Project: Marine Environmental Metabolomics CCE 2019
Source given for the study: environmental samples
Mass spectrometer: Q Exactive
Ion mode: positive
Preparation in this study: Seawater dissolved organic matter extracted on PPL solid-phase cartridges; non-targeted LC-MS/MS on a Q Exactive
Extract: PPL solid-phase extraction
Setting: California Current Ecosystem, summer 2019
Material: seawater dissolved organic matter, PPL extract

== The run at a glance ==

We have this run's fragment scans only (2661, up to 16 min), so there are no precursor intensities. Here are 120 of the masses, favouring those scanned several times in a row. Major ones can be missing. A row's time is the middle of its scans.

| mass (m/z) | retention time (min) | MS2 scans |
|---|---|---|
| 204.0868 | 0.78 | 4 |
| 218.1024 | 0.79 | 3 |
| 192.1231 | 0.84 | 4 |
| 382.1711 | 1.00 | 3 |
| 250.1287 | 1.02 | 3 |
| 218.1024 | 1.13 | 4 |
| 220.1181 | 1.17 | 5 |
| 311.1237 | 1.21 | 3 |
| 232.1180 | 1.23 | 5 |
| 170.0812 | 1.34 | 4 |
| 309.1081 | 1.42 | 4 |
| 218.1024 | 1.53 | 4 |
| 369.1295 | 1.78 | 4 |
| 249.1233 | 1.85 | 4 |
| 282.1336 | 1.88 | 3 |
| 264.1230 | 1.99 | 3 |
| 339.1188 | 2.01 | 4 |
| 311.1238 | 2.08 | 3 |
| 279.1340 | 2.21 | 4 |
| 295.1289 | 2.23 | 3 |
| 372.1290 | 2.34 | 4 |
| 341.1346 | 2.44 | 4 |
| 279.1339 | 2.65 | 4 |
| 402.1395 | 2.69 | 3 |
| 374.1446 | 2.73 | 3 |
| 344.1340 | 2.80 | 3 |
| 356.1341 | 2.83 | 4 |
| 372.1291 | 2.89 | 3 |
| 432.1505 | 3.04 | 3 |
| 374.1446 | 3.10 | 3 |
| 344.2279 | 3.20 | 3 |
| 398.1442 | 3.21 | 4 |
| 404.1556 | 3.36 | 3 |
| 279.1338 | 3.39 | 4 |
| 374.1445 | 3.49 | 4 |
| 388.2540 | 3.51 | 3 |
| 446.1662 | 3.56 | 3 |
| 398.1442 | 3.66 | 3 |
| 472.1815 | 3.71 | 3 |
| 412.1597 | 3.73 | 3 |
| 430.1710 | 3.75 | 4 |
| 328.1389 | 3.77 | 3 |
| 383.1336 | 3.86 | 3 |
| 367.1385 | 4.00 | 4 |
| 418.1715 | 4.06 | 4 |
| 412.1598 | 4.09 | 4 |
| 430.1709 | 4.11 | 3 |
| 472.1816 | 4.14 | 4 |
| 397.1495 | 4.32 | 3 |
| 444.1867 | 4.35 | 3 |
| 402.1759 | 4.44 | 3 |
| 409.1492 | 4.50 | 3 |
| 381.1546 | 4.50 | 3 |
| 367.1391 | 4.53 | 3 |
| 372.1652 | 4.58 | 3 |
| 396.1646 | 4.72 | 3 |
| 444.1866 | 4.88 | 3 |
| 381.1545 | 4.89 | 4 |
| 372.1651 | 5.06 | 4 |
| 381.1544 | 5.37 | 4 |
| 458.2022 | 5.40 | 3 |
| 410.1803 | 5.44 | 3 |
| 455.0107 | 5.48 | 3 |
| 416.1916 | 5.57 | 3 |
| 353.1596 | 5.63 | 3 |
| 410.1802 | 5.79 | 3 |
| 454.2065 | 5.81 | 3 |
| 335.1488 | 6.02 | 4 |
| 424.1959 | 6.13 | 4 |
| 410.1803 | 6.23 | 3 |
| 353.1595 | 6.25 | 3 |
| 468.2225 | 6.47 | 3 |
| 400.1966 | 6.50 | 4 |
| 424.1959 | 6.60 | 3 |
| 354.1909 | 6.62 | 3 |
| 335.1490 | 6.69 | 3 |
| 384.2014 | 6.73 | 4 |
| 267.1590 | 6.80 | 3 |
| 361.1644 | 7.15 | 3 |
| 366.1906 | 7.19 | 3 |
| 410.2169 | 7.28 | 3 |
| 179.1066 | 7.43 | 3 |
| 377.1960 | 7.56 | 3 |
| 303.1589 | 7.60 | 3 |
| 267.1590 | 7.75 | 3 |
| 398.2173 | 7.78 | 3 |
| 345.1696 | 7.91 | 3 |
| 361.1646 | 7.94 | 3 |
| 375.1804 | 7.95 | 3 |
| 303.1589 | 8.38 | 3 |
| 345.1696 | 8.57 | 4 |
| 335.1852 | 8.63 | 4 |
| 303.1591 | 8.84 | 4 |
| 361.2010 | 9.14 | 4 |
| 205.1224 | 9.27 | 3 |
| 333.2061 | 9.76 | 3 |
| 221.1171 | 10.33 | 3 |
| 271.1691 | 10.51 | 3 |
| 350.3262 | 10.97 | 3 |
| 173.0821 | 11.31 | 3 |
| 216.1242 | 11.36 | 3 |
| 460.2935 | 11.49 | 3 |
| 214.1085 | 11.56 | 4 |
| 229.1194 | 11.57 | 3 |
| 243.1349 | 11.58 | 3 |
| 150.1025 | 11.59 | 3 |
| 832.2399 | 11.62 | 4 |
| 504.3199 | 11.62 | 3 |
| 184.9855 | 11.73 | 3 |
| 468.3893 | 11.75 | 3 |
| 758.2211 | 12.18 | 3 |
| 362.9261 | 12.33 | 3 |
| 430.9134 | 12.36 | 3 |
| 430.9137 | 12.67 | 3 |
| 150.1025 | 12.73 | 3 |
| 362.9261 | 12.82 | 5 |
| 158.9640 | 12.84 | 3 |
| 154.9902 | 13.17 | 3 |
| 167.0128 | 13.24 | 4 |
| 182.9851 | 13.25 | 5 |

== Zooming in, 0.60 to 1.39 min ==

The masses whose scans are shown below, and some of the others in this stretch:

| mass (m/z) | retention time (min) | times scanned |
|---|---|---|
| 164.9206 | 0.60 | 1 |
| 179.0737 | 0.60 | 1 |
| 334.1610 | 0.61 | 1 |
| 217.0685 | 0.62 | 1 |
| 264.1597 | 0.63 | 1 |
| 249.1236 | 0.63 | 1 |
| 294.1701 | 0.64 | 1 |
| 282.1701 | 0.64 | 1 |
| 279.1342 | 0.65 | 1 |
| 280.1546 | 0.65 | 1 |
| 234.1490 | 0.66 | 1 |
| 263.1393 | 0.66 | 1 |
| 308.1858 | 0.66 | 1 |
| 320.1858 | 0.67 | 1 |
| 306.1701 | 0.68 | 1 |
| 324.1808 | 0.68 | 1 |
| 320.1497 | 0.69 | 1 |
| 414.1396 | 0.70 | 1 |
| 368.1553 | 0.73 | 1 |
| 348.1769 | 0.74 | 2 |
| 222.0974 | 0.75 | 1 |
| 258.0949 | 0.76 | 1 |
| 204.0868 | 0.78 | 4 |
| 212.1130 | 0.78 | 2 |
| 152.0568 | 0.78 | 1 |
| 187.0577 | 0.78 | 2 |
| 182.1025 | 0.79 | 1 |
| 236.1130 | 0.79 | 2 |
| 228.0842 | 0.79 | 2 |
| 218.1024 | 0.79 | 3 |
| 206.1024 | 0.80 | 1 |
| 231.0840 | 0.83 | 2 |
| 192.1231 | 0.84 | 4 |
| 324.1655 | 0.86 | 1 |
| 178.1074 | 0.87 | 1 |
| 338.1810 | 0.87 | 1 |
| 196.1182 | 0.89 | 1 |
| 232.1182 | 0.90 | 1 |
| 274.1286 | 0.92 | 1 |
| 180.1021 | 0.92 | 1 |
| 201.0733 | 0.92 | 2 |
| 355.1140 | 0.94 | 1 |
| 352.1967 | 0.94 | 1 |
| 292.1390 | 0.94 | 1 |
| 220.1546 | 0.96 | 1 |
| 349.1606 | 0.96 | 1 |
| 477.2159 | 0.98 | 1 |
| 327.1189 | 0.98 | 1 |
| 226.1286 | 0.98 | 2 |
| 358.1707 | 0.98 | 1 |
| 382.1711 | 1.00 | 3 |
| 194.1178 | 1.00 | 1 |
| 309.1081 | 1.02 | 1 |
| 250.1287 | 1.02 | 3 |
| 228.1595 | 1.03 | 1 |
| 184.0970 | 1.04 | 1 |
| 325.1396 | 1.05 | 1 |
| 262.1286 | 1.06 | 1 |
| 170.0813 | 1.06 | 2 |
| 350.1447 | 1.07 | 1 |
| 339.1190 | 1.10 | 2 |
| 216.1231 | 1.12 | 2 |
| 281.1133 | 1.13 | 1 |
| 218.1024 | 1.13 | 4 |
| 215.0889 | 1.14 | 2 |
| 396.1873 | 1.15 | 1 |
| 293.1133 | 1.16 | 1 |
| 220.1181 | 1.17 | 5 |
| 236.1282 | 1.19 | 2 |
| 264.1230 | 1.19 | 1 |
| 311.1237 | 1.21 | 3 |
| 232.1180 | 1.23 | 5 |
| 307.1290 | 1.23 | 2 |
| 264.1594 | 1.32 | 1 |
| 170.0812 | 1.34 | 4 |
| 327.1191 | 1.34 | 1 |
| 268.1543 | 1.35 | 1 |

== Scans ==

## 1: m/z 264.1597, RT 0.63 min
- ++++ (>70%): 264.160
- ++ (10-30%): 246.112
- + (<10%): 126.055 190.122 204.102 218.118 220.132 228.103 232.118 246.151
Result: Composition C15H22NO3+; not identified further.

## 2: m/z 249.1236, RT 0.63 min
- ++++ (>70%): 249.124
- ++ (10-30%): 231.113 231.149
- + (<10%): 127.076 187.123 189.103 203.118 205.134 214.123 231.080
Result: Composition C13H17N2O3+; not identified further. Confidence 0.99.
Peaks: 127.076 C7H11O2+ (C6H6N2O lost); 187.123 C12H15N2+ (CH2O3 lost); 189.103 C11H13N2O+ (C2H4O2 lost); 203.118 C12H15N2O+ (CH2O2 lost); 205.134 C12H17N2O+ (CO2 lost); 231.113 C13H15N2O2+ (H2O lost); 249.124 precursor

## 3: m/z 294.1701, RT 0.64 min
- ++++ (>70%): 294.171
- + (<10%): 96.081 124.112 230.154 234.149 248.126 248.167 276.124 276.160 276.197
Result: Composition C16H24NO4+; not identified further. This scan alone may not settle the call. Confidence 0.95.
Peaks: 96.081 C6H10N+ (C10H14O4 lost); 124.112 C8H14N+ (C8H10O4 lost); 230.154 C15H20NO+ (CH2O2 + H2O lost); 234.149 C14H20NO2+ (C2H4O2 lost); 276.160 C16H22NO3+ (H2O lost); 294.171 precursor

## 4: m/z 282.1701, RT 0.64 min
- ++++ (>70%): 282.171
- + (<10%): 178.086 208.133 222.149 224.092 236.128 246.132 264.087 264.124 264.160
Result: Ion C15H24NO4+, likely [M+H]+ of C15H23NO4; structure open. Confidence 0.72.
Peaks: 178.086 C10H12NO2+ (C5H12O2 lost); 208.133 C12H18NO2+ (C3H6O2 lost); 222.149 C13H20NO2+ (C2H4O2 lost); 224.092 C11H14NO4+ (C4H10 lost); 236.128 C13H18NO3+ (C2H6O lost); 264.160 C15H22NO3+ (H2O lost); 282.171 precursor

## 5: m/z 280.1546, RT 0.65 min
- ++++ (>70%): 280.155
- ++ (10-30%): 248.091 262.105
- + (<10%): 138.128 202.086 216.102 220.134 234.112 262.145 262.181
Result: Ion formula probably C15H22NO4+. This scan alone may not settle the call.

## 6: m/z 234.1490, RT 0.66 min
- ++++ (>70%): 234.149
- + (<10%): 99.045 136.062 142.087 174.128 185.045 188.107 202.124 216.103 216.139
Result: Composition C14H20NO2+; not identified further. Confidence 0.99.
Peaks: 99.045 C5H7O2+ (C9H13N lost); 142.087 C7H12NO2+ (C7H8 lost); 174.128 C12H16N+ (C2H4O2 lost); 188.107 C12H14NO+ (C2H6O lost); 202.124 C13H16NO+ (CH4O lost); 216.139 C14H18NO+ (H2O lost); 234.149 precursor

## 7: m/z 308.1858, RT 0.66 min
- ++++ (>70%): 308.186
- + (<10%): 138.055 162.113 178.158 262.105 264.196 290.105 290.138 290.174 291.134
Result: Ion C17H26NO4+, likely [M+H]+ of C17H25NO4; structure open. This scan alone may not settle the call. Confidence 0.74.
Peaks: 138.055 C7H8NO2+ (C10H18O2 lost); 162.113 C7H16NO3+ (C10H10O lost); 264.196 C16H26NO2+ (CO2 lost); 308.186 precursor

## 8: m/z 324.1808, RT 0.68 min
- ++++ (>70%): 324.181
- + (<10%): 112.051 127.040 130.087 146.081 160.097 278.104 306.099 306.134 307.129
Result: Ion formula probably C17H26NO5+. This scan alone may not settle the call. Confidence 0.80.
Peaks: 127.040 C6H7O3+ (C11H19NO2 lost); 130.087 C6H12NO2+ (C11H14O3 lost); 146.081 C6H12NO3+ (C11H14O2 lost); 160.097 C7H14NO3+ (C10H12O2 lost); 324.181 precursor

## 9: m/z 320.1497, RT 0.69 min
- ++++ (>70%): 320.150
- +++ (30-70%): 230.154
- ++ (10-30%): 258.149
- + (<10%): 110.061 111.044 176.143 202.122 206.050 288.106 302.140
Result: Ion C17H22NO5+, likely [M+H]+ of C17H21NO5; structure open. This scan alone may not settle the call. Confidence 0.79.
Peaks: 110.061 C6H8NO+; 111.044 C6H7O2+; 176.143 C12H18N+ (C5H4O5 lost); 202.122 C13H16NO+ (C4H6O4 lost); 230.154 C15H20NO+ (C2H2O4 lost); 258.149 C16H20NO2+ (CH2O3 lost); 320.150 precursor

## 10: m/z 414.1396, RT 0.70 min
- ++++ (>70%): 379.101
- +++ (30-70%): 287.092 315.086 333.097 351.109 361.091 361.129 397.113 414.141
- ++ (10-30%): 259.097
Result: Ion C18H24NO10+, likely [M+NH4]+ of C18H20O10; structure open. Confidence 0.95.
Peaks: 259.097 C15H15O4+ (C3H9NO6 lost); 287.092 C16H15O5+; 315.086 C17H15O6+; 333.097 C17H17O7+; 351.109 C17H19O8+ (CH5NO2 lost); 414.141 precursor

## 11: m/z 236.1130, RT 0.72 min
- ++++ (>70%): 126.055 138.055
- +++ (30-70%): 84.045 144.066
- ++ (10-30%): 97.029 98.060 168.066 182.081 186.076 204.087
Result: Likely Methyl 2-acetamido-2-deoxy-glucopyranoside, COC1OC(CO)C(O)C(O)C1NC(C)=O or a close isomer (C9H17NO6, [M+H]+). Confidence 0.78. Class: Organooxygen compounds.
Peaks: 84.045 C4H6NO+ (C5H12O5 lost); 97.029 C5H5O2+; 98.060 C5H8NO+ (C4H10O5 lost); 126.055 C6H8NO2+; 138.055 C7H8NO2+; 144.066 C6H10NO3+ (C3H8O3 lost); 168.066 C8H10NO3+; 182.081 C9H12NO3+ (3 H2O lost); 186.076 C8H12NO4+; 204.087 C8H14NO5+ (CH4O lost)

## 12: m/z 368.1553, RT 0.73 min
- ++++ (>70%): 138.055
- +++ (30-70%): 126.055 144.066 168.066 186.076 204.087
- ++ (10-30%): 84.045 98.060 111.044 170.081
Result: Tentatively CC(=O)NC1C(OC2OC(C)C(O)C(O)C2O)OC(CO)C(O)C1O or a related isomer (C14H25NO10, [M+H]+). Confidence 0.50.
Peaks: 84.045 C4H6NO+; 98.060 C5H8NO+; 111.044 C6H7O2+; 126.055 C6H8NO2+; 138.055 C7H8NO2+; 144.066 C6H10NO3+; 168.066 C8H10NO3+; 170.081 C8H12NO3+ (C6H14O7 lost); 186.076 C8H12NO4+ (C6H14O6 lost); 204.087 C8H14NO5+ (C6H12O5 lost)

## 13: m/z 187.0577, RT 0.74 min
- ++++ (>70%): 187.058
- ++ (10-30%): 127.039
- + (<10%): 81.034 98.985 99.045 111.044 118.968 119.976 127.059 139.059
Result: Ion formula probably C6H12NaO5+.

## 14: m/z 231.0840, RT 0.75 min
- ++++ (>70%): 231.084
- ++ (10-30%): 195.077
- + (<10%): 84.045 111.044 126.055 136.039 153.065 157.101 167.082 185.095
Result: Ion C8H16NaO6+, likely [M+Na]+ of C8H16O6; structure open.

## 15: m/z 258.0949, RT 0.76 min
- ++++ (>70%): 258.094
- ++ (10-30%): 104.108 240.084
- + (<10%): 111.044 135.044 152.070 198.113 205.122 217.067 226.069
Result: Elutes with scan 11, and together they fit one molecule, C9H17NO6, as [M+H]+ there and [M+Na]+ here. Likely Methyl 2-acetamido-2-deoxy-glucopyranoside, COC1OC(CO)C(O)C(O)C1NC(C)=O or a close isomer (C9H17NO6, [M+Na]+). This ion alone may not settle the call. Confidence 0.72.
Peaks: 104.108 C5H14NO+ (C4H3NaO5 lost); 111.044 C6H7O2+; 135.044 C8H7O2+; 152.070 C8H10NO2+; 226.069 C8H13NNaO5+ (CH4O lost); 240.084 C9H15NNaO5+ (H2O lost); 258.094 precursor

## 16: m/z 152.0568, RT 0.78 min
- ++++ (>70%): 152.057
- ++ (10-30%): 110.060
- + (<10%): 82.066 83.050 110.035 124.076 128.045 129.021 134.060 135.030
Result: Composition C5H6N5O+; not identified further.

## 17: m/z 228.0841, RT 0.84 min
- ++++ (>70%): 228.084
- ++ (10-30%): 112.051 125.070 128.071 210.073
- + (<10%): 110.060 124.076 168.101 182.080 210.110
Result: Ion C8H15NNaO5+, likely [M+Na]+ of C8H15NO5; structure open. This scan alone may not settle the call. Confidence 0.88.
Peaks: 110.060 C6H8NO+; 124.076 C7H10NO+; 128.071 C6H10NO2+ (C2H5NaO3 lost); 182.080 C7H13NNaO3+ (CH2O2 lost); 228.084 precursor

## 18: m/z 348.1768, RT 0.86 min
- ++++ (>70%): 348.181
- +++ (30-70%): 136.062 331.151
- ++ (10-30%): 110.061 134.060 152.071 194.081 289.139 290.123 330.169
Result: Neutral losses: NH3 to 331.151. Fragments with one fitting formula: 152.071 C8H10NO2+, 136.062 C5H6N5+, 110.061 C6H8NO+. Often a marker: 136.062 (protonated adenine); isomers are possible. No formula scored well. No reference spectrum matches.

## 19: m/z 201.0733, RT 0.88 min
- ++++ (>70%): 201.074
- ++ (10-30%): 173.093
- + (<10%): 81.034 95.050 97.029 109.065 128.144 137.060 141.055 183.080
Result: Ion formula probably C7H14NaO5+.

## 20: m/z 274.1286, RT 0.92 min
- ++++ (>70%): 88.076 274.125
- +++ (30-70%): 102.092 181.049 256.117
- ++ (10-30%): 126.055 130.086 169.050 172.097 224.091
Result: Fragments with one fitting formula: 172.097 C8H14NO3+, 169.050 C8H9O4+, 130.086 C6H12NO2+, 126.055 C6H8NO2+, 102.092 C5H12NO+, 88.076 C4H10NO+. No formula scored well. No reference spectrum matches.

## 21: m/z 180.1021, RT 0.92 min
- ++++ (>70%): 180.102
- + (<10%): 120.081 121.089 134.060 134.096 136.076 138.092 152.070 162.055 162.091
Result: Ion C10H14NO2+, likely [M+H]+ of C10H13NO2; structure open. Confidence 0.86. Class: Pyridines and derivatives.
Peaks: 120.081 C8H10N+ (C2H4O2 lost); 134.060 C8H8NO+ (C2H6O lost); 134.096 C9H12N+ (CH2O2 lost); 136.076 C8H10NO+ (C2H4O lost); 138.092 C8H12NO+ (C2H2O lost); 152.070 C8H10NO2+ (C2H4 lost); 180.102 precursor

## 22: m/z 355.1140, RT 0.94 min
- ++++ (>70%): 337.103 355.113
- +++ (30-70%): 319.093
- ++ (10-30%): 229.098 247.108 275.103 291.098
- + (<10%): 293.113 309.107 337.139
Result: Ion C15H19N2O8+, likely [M+H]+ of C15H18N2O8; structure open. Confidence 0.86.
Possible structures for C15H18N2O8 [M+H]+ (probability): 0.08 O=C(O)CCCC(NC=CC1=CC(C(=O)O)=NC(C(=O)O)C1)C(=O)O (in silico); 0.04 Nc1c(CC(=O)O)c(N)c(CC(=O)O)c(CC(=O)O)c1CCC(=O)O; 0.03 Nc1c(CCC(=O)O)c(CC(=O)O)c(N)c(CC(=O)O)c1CC(=O)O; 0.85 other
Peaks: 229.098 C13H13N2O2+ (C2H6O6 lost); 247.108 C13H15N2O3+ (C2H4O5 lost); 275.103 C14H15N2O4+ (CH4O4 lost); 291.098 C14H15N2O5+ (CH2O2 + H2O lost); 293.113 C14H17N2O5+ (CH2O3 lost); 319.093 C15H15N2O6+ (2 H2O lost); 337.103 C15H17N2O7+ (H2O lost); 355.113 precursor

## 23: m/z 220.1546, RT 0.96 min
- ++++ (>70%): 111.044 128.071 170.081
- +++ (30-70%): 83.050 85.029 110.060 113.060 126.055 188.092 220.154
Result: Ion C10H22NO4+, likely [M+H]+ of C10H21NO4; structure open. Confidence 0.79.
Peaks: 83.050 C5H7O+; 85.029 C4H5O2+; 110.060 C6H8NO+; 111.044 C6H7O2+; 113.060 C6H9O2+; 220.154 precursor

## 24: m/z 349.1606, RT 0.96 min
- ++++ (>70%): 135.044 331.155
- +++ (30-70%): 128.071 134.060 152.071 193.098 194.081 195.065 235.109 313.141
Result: Ion C14H25N2O8+, likely [M+H]+ of C14H24N2O8; structure open. Confidence 0.90.
Peaks: 128.071 C6H10NO2+; 134.060 C8H8NO+; 135.044 C8H7O2+; 152.071 C8H10NO2+ (C6H15NO6 lost); 235.109 C12H15N2O3+

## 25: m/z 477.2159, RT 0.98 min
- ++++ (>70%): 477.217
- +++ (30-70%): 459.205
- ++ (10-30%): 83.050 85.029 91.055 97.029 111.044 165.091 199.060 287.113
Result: Fragments with one fitting formula: 165.091 C10H13O2+, 111.044 C6H7O2+, 97.029 C5H5O2+, 91.055 C7H7+, 85.029 C4H5O2+, 83.050 C5H7O+. Often a marker: 91.055 (benzyl or tropylium); isomers are possible. No formula scored well. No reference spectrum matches.

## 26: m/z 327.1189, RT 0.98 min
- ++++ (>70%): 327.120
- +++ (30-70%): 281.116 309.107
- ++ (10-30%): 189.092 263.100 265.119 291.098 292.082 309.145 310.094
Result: Composition C14H19N2O7+; not identified further. Confidence 0.99. Class: Carboxylic acids and derivatives.
Peaks: 189.092 C12H13O2+ (C2H6N2O5 lost); 265.119 C13H17N2O4+ (CH2O3 lost); 291.098 C14H15N2O5+ (2 H2O lost); 292.082 C14H14NO6+ (H2O + NH3 lost); 327.120 precursor

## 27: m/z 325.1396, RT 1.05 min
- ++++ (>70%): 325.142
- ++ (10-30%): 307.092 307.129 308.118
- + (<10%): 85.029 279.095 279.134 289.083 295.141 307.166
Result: Ion C15H21N2O6+, likely [M+H]+ of C15H20N2O6; structure open. Confidence 0.70.
Peaks: 85.029 C4H5O2+; 279.134 C14H19N2O4+ (CH2O2 lost); 307.129 C15H19N2O5+ (H2O lost); 325.142 precursor

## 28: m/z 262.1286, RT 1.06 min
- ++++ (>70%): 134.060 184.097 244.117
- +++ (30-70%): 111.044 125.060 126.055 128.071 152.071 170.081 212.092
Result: Ion C11H20NO6+, likely [M+H]+ of C11H19NO6; structure open. Confidence 0.72.
Peaks: 111.044 C6H7O2+ (C5H13NO4 lost); 125.060 C7H9O2+ (C4H11NO4 lost); 126.055 C6H8NO2+ (C5H12O4 lost); 128.071 C6H10NO2+ (C5H10O4 lost); 134.060 C8H8NO+; 152.071 C8H10NO2+; 170.081 C8H12NO3+ (C3H8O3 lost); 184.097 C9H14NO3+ (C2H6O3 lost); 212.092 C10H14NO4+

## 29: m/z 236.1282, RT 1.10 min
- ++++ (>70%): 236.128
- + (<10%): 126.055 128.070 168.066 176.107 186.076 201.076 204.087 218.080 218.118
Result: Ion formula probably C13H18NO3+. Confidence 0.81.
Peaks: 126.055 C6H8NO2+ (C7H10O lost); 128.070 C6H10NO2+ (C7H8O lost); 168.066 C8H10NO3+ (C5H8 lost); 176.107 C11H14NO+ (C2H4O2 lost); 218.118 C13H16NO2+ (H2O lost); 236.128 precursor

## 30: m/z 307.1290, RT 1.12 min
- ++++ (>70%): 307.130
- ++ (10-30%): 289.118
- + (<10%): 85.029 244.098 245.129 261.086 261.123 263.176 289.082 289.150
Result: Ion C15H19N2O5+, likely [M+H]+ of C15H18N2O5; structure open. Confidence 0.76.
Peaks: 85.029 C4H5O2+; 244.098 C14H14NO3+ (CH5NO2 lost); 245.129 C14H17N2O2+ (CH2O3 lost); 289.118 C15H17N2O4+ (H2O lost); 307.130 precursor

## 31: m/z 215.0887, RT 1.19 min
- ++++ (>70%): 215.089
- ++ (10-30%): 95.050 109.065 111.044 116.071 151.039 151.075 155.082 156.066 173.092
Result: Ion C8H16NaO5+, likely [M+Na]+ of C8H16O5; structure open.

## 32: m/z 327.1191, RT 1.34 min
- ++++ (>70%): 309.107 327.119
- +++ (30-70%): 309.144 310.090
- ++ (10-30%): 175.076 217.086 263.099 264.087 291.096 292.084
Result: Composition C14H19N2O7+; not identified further. Confidence 0.95.
Peaks: 175.076 C11H11O2+ (C3H8N2O5 lost); 217.086 C13H13O3+ (CH6N2O4 lost); 264.087 C13H14NO5+ (CH5NO2 lost); 327.119 precursor

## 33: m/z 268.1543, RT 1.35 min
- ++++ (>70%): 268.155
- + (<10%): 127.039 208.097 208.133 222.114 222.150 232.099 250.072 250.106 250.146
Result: Ion formula probably C14H22NO4+. This scan alone may not settle the call. Confidence 0.80.
Peaks: 127.039 C6H7O3+ (C8H15NO lost); 208.097 C11H14NO3+ (C3H8O lost); 208.133 C12H18NO2+ (C2H4O2 lost); 222.150 C13H20NO2+ (CH2O2 lost); 268.155 precursor

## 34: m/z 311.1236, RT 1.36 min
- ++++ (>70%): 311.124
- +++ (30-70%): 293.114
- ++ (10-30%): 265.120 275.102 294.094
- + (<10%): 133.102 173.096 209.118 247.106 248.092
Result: Ion C14H19N2O6+, likely [M+H]+ of C14H18N2O6; structure open. Confidence 0.71.
Peaks: 209.118 C12H17O3+ (C2H2N2O3 lost); 248.092 C13H14NO4+ (CH5NO2 lost); 265.120 C13H17N2O4+ (CH2O2 lost); 293.114 C14H17N2O5+ (H2O lost); 311.124 precursor

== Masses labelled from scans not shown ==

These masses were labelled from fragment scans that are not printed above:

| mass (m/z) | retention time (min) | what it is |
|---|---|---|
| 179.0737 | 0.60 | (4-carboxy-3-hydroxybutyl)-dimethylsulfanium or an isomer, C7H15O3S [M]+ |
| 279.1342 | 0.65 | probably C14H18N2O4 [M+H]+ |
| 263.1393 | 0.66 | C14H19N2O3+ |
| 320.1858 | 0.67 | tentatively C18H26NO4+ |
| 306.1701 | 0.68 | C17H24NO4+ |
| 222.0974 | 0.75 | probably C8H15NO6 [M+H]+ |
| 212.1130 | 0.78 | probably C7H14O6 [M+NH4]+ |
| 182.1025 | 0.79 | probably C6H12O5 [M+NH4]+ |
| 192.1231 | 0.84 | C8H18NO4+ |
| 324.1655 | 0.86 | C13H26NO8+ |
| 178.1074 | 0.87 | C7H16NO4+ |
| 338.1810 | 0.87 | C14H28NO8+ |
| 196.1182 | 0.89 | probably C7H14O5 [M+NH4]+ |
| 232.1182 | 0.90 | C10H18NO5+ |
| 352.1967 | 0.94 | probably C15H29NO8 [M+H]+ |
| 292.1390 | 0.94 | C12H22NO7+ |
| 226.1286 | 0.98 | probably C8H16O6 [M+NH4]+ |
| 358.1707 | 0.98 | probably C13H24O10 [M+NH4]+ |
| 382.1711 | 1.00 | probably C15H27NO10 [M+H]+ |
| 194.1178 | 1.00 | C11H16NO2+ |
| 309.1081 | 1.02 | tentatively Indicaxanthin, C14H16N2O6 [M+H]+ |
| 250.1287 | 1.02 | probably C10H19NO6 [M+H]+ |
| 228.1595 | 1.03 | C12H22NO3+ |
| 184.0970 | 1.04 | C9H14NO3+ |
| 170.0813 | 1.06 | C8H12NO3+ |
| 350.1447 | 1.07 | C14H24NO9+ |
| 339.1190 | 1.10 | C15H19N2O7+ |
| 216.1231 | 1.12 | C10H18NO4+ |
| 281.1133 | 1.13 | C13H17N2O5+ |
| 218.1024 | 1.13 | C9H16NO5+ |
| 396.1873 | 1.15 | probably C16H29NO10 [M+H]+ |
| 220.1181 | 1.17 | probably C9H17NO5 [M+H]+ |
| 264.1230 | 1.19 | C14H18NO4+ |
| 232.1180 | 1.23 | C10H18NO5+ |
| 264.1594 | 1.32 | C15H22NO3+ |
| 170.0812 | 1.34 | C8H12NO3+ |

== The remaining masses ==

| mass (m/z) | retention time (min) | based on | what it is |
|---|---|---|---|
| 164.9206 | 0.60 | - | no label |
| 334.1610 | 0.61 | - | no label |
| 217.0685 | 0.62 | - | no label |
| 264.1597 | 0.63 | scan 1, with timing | probably [M+H-H2O]+ of the molecule that gives 282.1701 (C15H23NO4) |
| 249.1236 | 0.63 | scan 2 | C13H17N2O3+ |
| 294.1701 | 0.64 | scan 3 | probably C16H24NO4+ |
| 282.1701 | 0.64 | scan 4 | probably C15H23NO4 [M+H]+ |
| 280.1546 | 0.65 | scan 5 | tentatively C15H22NO4+ |
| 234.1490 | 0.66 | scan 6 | C14H20NO2+ |
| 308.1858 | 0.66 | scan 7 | probably C17H25NO4 [M+H]+ |
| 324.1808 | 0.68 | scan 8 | tentatively C17H26NO5+ |
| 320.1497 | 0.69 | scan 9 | probably C17H21NO5 [M+H]+ |
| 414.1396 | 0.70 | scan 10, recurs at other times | probably C18H20O10 [M+NH4]+ (perhaps background, or a peak's tail) |
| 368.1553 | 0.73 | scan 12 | tentatively CC(=O)NC1C(OC2OC(C)C(O)C(O)C2O)OC(CO)C(O)C1O or an isomer, C14H25NO10 [M+H]+ |
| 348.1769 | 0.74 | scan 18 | no label |
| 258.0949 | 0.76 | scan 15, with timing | probably [M+Na]+ of the molecule that gives 236.1130 (likely Methyl 2-acetamido-2-deoxy-glucopyranoside or an isomer) |
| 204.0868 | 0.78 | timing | probably [M+H-H2O]+ of the molecule that gives 222.0974 (C8H15NO6) |
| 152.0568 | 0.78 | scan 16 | probably C5H6N5O+ |
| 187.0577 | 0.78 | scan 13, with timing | probably [M+Na]+ of the molecule that gives 182.1025 (C6H12O5) |
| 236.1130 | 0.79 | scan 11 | likely Methyl 2-acetamido-2-deoxy-glucopyranoside or an isomer, C9H17NO6 [M+H]+ |
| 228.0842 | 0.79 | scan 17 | probably C8H15NO5 [M+Na]+ |
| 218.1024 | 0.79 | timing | probably [M+H-H2O]+ of the molecule that gives 236.1130 (likely Methyl 2-acetamido-2-deoxy-glucopyranoside or an isomer) |
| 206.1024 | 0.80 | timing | probably [M+H]+ of the molecule that gives 228.0842 (C8H15NO5) |
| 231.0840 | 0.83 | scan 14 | probably C8H16O6 [M+Na]+ |
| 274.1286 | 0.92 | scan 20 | no label |
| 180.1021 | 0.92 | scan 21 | probably C10H13NO2 [M+H]+ |
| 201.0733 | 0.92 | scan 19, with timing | probably [M+Na]+ of the molecule that gives 196.1182 (C7H14O5) |
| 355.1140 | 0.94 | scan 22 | probably C15H18N2O8 [M+H]+ |
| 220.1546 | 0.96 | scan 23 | probably C10H21NO4 [M+H]+ |
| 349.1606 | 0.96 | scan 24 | probably C14H24N2O8 [M+H]+ |
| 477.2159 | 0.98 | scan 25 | no label |
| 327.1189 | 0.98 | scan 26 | C14H19N2O7+ |
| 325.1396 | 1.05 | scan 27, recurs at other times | probably C15H20N2O6 [M+H]+ (perhaps background, or a peak's tail) |
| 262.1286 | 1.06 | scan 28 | probably C11H19NO6 [M+H]+ |
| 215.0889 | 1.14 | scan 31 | probably C8H16O5 [M+Na]+ |
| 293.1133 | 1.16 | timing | probably [M+H-H2O]+ of the molecule that gives 311.1237 (C14H18N2O6) |
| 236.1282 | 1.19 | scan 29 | tentatively C13H18NO3+ |
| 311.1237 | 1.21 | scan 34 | probably C14H18N2O6 [M+H]+ |
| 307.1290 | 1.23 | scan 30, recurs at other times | probably C15H18N2O5 [M+H]+ (perhaps background, or a peak's tail) |
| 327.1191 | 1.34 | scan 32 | C14H19N2O7+ |
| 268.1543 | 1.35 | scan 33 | tentatively C14H22NO4+ |

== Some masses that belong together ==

- At 0.64 min, 2 masses probably come from one molecule, C15H23NO4: 282.1701 [M+H]+ and 264.1597 [M+H-H2O]+.
- At 0.75 min, 2 masses probably come from one molecule, C8H15NO6: 222.0974 [M+H]+ and 204.0868 [M+H-H2O]+.
- At 0.79 min, 2 masses probably come from one molecule, C6H12O5: 182.1025 [M+NH4]+ and 187.0577 [M+Na]+.
- At 0.79 min, 3 masses probably come from one molecule, likely Methyl 2-acetamido-2-deoxy-glucopyranoside or an isomer (C9H17NO6): 236.1130 [M+H]+, 258.0949 [M+Na]+ and 218.1024 [M+H-H2O]+.
- At 0.79 min, 2 masses probably come from one molecule, C8H15NO5: 228.0842 [M+Na]+ and 206.1024 [M+H]+.
- At 0.89 min, 2 masses probably come from one molecule, C7H14O5: 196.1182 [M+NH4]+ and 201.0733 [M+Na]+.
- At 1.21 min, 2 masses probably come from one molecule, C14H18N2O6: 311.1237 [M+H]+ and 293.1133 [M+H-H2O]+.